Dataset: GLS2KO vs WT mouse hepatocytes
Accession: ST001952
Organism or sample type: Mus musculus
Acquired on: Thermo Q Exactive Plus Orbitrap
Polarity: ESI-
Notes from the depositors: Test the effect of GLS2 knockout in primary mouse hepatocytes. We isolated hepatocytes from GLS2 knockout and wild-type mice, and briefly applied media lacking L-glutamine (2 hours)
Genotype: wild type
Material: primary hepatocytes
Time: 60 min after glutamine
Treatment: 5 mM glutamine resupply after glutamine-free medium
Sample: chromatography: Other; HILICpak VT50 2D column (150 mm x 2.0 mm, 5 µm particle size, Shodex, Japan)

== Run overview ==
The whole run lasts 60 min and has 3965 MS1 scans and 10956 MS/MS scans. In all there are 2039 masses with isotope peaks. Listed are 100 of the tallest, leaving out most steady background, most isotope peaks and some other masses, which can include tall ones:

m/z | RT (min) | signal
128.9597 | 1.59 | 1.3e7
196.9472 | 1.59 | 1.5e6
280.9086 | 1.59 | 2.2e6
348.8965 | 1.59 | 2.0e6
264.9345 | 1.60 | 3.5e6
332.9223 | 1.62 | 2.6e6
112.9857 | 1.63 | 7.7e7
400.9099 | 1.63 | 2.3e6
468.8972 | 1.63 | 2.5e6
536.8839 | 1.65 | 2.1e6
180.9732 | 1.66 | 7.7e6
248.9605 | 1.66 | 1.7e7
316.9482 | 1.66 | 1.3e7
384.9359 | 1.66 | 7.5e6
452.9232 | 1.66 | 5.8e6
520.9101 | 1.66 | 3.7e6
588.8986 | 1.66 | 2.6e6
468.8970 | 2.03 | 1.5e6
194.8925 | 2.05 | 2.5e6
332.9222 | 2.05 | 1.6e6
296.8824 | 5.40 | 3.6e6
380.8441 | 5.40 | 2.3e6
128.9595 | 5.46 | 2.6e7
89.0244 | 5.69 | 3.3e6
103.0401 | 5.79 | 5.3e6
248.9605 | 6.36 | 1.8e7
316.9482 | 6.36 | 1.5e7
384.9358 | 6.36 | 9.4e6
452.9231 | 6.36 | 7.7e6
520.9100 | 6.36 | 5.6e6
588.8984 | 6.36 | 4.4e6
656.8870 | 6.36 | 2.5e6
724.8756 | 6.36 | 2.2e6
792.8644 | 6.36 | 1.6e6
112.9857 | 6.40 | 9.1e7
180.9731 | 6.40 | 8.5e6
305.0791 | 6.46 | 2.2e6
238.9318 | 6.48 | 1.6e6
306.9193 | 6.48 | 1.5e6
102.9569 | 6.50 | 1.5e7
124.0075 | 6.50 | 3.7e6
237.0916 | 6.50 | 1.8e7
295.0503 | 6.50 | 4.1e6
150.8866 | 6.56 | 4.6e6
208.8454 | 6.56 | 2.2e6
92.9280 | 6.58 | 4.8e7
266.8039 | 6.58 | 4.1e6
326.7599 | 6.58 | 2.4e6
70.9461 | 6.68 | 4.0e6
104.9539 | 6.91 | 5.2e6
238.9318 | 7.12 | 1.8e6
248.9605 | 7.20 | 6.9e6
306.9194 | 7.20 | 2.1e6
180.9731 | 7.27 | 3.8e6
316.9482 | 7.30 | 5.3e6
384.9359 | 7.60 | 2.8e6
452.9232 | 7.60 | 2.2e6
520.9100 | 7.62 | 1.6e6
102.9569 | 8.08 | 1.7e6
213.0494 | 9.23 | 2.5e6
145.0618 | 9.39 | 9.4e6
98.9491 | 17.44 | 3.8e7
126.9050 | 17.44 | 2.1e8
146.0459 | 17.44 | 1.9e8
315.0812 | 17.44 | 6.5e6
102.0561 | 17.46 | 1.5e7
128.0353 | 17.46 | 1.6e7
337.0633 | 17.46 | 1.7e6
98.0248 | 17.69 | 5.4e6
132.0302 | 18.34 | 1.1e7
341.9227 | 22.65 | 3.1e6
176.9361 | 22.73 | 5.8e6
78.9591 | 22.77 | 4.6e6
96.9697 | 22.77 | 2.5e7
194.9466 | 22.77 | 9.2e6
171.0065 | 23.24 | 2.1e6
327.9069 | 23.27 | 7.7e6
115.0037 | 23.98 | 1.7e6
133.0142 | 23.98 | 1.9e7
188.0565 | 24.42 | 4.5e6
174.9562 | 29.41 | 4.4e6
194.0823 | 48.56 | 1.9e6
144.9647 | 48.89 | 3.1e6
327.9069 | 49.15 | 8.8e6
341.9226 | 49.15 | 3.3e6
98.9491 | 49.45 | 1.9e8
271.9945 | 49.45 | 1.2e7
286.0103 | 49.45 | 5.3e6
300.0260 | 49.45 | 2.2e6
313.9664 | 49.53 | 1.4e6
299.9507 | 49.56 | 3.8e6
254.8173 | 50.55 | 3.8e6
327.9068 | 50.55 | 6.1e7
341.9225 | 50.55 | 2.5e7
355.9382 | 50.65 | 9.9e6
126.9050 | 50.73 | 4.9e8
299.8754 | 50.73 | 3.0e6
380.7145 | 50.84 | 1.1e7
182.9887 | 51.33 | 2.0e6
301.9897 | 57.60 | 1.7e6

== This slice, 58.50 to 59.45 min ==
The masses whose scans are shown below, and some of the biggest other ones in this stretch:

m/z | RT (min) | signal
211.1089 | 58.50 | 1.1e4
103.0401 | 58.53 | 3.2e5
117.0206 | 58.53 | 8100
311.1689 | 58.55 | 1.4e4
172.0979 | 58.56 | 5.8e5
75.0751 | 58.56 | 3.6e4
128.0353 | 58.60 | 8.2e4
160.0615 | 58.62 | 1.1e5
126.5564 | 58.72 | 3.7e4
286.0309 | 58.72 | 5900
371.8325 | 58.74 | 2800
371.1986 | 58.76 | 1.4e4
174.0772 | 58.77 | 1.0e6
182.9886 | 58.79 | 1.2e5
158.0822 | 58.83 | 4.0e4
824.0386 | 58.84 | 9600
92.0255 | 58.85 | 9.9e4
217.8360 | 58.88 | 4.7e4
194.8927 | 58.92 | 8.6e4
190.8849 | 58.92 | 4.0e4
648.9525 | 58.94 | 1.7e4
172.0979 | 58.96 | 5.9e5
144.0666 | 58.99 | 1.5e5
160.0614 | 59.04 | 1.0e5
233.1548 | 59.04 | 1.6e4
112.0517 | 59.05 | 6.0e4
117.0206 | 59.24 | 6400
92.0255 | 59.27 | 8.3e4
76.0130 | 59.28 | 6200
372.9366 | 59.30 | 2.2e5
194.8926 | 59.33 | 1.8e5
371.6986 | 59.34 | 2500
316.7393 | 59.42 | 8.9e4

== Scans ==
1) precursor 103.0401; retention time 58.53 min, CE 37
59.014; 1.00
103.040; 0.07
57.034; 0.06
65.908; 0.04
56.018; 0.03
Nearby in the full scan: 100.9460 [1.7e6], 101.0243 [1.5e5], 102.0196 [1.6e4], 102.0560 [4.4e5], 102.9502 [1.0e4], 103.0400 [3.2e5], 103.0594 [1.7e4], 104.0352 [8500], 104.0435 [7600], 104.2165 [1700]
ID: Composition C4H7O3-; not identified further. Confidence 1.00.
Peak formulas, by exact mass:
- 57.034: C3H5O-
- 59.014: C2H3O2-
- 103.040: C4H7O3- (precursor)

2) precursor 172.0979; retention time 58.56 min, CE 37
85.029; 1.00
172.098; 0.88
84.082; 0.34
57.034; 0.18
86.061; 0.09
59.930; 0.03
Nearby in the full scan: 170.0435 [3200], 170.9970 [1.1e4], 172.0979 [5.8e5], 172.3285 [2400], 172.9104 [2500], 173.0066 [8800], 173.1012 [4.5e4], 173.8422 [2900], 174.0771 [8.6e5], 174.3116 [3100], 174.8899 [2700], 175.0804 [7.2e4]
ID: Likely formula C8H15NO3 ([M-H]-, ion C8H14NO3-). Confidence 0.99.
Peak formulas, by exact mass:
- 57.034: C3H5O-
- 84.082: C5H10N-
- 85.029: C4H5O2-
- 86.061: C4H8NO-
- 172.098: C8H14NO3- (precursor)
Candidates for C8H15NO3 [M-H]-, with the chance of each:
- CC(C)(C(=O)O)N1CCOCC1: 0.33
- something else: 0.67

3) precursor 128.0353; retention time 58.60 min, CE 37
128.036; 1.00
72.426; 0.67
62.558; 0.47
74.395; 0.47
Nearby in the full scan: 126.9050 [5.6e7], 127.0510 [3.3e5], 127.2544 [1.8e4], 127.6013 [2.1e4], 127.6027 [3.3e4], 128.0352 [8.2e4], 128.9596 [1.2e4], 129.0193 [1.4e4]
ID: Tentative composition C5H6NO3-. This scan alone may not settle the call. Much of the strong signal is not assigned to this ion.

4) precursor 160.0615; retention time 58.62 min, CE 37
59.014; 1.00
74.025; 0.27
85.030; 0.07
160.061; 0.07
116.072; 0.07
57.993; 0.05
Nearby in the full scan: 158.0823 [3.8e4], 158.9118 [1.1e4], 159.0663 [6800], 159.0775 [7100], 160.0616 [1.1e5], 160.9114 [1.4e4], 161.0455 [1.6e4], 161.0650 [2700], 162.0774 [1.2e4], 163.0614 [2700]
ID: Composition C6H10NO4-; not identified further. Confidence 1.00.
Peak formulas, by exact mass:
- 57.993: CNO2-
- 59.014: C2H3O2-
- 74.025: C2H4NO2-
- 85.030: C4H5O2-
- 116.072: C5H10NO2-
- 160.061: C6H10NO4- (precursor)

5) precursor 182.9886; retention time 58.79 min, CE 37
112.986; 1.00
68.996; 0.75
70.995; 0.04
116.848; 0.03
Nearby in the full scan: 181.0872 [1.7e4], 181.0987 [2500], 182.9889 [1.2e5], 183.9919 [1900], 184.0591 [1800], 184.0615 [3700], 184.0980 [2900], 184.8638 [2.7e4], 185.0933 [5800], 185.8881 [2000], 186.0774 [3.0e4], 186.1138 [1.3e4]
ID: Composition C3HF6O2-; not identified further. Confidence 0.92.
Peak formulas, by exact mass:
- 68.996: CF3-
- 112.986: C2F3O2-

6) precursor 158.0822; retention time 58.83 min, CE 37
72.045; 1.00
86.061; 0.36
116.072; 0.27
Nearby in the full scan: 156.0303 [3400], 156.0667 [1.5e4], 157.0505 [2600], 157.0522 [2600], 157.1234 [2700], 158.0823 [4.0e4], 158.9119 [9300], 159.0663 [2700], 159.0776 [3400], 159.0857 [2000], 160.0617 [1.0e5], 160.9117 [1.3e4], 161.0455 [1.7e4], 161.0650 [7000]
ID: Likely formula C7H13NO3 ([M-H]-, ion C7H12NO3-). Confidence 0.98.
Peak formulas, by exact mass:
- 72.045: C3H6NO-
- 86.061: C4H8NO-
- 116.072: C5H10NO2-

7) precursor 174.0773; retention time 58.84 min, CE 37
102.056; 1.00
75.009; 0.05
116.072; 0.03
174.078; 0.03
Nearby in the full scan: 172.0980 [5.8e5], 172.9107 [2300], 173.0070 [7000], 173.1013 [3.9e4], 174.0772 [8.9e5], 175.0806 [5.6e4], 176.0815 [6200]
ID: Likely formula C7H13NO4 ([M-H]-, ion C7H12NO4-). Confidence 0.98. Class: Carboxylic acids and derivatives.
Peak formulas, by exact mass:
- 75.009: C2H3O3-
- 102.056: C4H8NO2-
- 174.078: C7H12NO4- (precursor)

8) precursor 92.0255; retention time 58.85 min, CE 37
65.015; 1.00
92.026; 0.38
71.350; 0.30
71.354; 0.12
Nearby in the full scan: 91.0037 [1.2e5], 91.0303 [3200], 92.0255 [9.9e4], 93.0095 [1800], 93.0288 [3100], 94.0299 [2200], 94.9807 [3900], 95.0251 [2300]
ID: Likely formula C4H3N3 ([M-H]-, ion C4H2N3-). This scan alone may not settle the call. Confidence 0.92.
Peak formulas, by exact mass:
- 65.015: C3HN2-
- 92.026: C4H2N3- (precursor)
Candidates for C4H3N3 [M-H]-, with the chance of each:
- 2-(aminomethylidene)propanedinitrile, N#CC(C#N)=CN: 0.12
- 1H-imidazole-5-carbonitrile, N#Cc1cnc[nH]1: 0.06
- 2-cyanoethenylcyanamide, N#CC=CNC#N: 0.04
- 1H-pyrazole-4-carbonitrile, N#Cc1cn[nH]c1: 0.03
- 1H-imidazole-2-carbonitrile, N#Cc1ncc[nH]1: 0.03
- something else: 0.72

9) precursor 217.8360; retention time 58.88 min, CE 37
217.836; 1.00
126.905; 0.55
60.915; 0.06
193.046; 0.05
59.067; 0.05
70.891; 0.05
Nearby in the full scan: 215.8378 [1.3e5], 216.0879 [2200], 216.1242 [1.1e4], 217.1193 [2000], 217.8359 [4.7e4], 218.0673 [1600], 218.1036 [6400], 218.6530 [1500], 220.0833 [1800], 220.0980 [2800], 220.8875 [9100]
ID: Likely inorganic or metal-containing ion. Confidence 0.65.

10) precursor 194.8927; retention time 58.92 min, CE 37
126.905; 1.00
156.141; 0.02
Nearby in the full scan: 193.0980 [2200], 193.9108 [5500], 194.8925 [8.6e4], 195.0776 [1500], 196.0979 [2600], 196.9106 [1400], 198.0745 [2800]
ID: Likely inorganic or metal-containing ion. Confidence 0.65.

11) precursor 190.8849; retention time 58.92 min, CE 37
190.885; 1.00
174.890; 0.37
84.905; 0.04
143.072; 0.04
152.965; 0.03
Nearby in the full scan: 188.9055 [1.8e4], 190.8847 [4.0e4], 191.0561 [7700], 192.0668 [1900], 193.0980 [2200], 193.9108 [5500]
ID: Likely inorganic or metal-containing ion. Confidence 0.65.

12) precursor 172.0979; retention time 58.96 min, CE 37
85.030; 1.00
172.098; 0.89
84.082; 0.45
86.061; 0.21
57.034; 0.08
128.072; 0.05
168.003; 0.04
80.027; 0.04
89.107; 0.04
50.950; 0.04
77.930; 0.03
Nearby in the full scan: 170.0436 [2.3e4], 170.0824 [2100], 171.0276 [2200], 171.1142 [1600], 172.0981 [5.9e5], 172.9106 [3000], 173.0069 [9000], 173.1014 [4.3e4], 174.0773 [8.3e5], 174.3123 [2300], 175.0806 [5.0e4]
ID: Composition C8H14NO3-; not identified further. Confidence 1.00.
Peak formulas, by exact mass:
- 57.034: C3H5O-
- 84.082: C5H10N-
- 85.030: C4H5O2-
- 86.061: C4H8NO-
- 128.072: C6H10NO2-
- 172.098: C8H14NO3- (precursor)

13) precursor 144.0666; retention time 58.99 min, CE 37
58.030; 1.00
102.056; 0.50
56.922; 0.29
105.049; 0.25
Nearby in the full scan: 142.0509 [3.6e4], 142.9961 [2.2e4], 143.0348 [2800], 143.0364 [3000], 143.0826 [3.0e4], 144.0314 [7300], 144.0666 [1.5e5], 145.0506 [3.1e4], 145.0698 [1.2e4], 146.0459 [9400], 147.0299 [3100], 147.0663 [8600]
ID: Likely formula C6H11NO3 ([M-H]-, ion C6H10NO3-). Confidence 0.99.
Peak formulas, by exact mass:
- 58.030: C2H4NO-
- 102.056: C4H8NO2-
Candidates for C6H11NO3 [M-H]-, with the chance of each:
- 4-acetamidobutanoate, CC(=O)NCCCC(=O)O: 0.48
- 2-acetamidobutanoic acid, CCC(NC(C)=O)C(=O)O: 0.09
- something else: 0.43

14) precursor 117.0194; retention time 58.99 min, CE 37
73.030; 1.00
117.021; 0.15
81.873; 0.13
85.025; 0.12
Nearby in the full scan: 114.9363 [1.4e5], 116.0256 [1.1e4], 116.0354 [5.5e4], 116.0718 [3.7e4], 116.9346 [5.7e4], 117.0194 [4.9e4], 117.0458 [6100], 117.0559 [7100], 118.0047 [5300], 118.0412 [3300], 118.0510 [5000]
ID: Composition C4H5O4-; not identified further. Confidence 1.00.
Peak formulas, by exact mass:
- 73.030: C3H5O2-

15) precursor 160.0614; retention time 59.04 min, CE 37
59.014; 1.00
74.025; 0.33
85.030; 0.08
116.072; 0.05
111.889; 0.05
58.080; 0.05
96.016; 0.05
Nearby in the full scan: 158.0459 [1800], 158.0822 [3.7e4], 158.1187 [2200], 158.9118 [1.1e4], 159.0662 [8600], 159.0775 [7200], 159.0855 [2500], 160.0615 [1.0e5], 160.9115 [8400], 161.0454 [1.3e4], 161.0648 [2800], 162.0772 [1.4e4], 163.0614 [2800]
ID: Composition C6H10NO4-; not identified further. Confidence 1.00.
Peak formulas, by exact mass:
- 59.014: C2H3O2-
- 74.025: C2H4NO2-
- 85.030: C4H5O2-
- 116.072: C5H10NO2-

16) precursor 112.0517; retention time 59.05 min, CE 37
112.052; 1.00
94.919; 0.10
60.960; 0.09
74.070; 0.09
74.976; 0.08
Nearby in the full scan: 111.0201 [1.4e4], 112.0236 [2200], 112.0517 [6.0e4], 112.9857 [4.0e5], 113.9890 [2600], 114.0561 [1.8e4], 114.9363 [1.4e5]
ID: Composition C4H6N3O-; not identified further.

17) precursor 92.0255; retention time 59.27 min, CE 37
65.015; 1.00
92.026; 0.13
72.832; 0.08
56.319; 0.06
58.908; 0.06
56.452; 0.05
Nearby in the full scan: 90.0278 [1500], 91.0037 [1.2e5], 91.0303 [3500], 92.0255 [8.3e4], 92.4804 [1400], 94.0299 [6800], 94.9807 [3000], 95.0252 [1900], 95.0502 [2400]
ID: Likely formula C4H3N3 ([M-H]-, ion C4H2N3-). Confidence 0.93. Class: Organonitrogen compounds. This scan alone may not settle the call.
Peak formulas, by exact mass:
- 65.015: C3HN2-
- 92.026: C4H2N3- (precursor)
Candidates for C4H3N3 [M-H]-, with the chance of each:
- 2-(aminomethylidene)propanedinitrile, N#CC(C#N)=CN: 0.43
- 2-aminobut-2-enedinitrile, N#CC=C(N)C#N: 0.04
- 1H-pyrazole-4-carbonitrile, N#Cc1cn[nH]c1: 0.03
- something else: 0.50

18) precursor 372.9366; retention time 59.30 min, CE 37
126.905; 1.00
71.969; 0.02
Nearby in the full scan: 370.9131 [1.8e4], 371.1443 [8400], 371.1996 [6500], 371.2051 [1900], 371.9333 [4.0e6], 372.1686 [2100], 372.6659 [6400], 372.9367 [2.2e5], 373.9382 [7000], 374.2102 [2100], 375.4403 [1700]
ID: Likely inorganic or metal-containing ion. Confidence 0.65.

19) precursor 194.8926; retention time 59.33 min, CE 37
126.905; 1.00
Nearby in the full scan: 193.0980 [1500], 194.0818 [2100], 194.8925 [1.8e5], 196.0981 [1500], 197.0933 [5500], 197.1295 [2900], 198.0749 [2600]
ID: Likely inorganic or metal-containing ion. Confidence 0.65.

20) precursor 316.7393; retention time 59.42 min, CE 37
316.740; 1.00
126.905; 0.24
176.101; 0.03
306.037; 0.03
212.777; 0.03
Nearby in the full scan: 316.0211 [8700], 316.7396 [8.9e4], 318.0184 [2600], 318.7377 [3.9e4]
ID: Likely inorganic or metal-containing ion. Confidence 0.65.

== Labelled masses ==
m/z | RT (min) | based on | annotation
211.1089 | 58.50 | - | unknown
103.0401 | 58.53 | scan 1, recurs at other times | C4H7O3- (perhaps background, or a peak's tail)
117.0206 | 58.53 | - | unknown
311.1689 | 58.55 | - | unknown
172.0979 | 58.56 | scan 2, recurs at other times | probably C8H15NO3 [M-H]- (perhaps background, or a peak's tail)
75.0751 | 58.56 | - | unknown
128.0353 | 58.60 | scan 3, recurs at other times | tentatively C5H6NO3- (the spectrum may be mixed) (perhaps background, or a peak's tail)
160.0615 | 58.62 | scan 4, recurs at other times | C6H10NO4- (perhaps background, or a peak's tail)
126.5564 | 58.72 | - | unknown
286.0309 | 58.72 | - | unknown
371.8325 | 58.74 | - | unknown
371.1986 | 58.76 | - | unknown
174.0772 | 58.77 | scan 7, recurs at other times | probably C7H13NO4 [M-H]- (perhaps background, or a peak's tail)
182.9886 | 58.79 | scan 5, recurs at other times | C3HF6O2- (perhaps background, or a peak's tail)
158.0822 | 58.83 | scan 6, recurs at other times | probably C7H13NO3 [M-H]- (perhaps background, or a peak's tail)
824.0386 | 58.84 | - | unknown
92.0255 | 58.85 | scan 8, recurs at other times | probably C4H3N3 [M-H]- (perhaps background, or a peak's tail)
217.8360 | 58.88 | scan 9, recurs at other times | probably an inorganic or metal-containing ion (perhaps background, or a peak's tail)
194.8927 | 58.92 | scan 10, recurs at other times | probably an inorganic or metal-containing ion (perhaps background, or a peak's tail)
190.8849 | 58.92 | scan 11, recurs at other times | probably an inorganic or metal-containing ion (perhaps background, or a peak's tail)
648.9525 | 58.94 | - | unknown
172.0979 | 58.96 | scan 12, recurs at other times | C8H14NO3- (perhaps background, or a peak's tail)
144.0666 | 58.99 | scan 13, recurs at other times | probably C6H11NO3 [M-H]- (perhaps background, or a peak's tail)
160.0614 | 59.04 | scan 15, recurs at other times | C6H10NO4- (perhaps background, or a peak's tail)
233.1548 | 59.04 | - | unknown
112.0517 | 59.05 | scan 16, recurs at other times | probably C4H6N3O- (perhaps background, or a peak's tail)
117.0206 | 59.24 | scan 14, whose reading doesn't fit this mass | unknown
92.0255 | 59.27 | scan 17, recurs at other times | probably C4H3N3 [M-H]- (perhaps background, or a peak's tail)
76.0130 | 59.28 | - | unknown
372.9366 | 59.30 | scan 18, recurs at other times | probably an inorganic or metal-containing ion (perhaps background, or a peak's tail)
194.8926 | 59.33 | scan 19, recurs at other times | probably an inorganic or metal-containing ion (perhaps background, or a peak's tail)
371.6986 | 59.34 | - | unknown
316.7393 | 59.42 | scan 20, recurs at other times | probably an inorganic or metal-containing ion (perhaps background, or a peak's tail)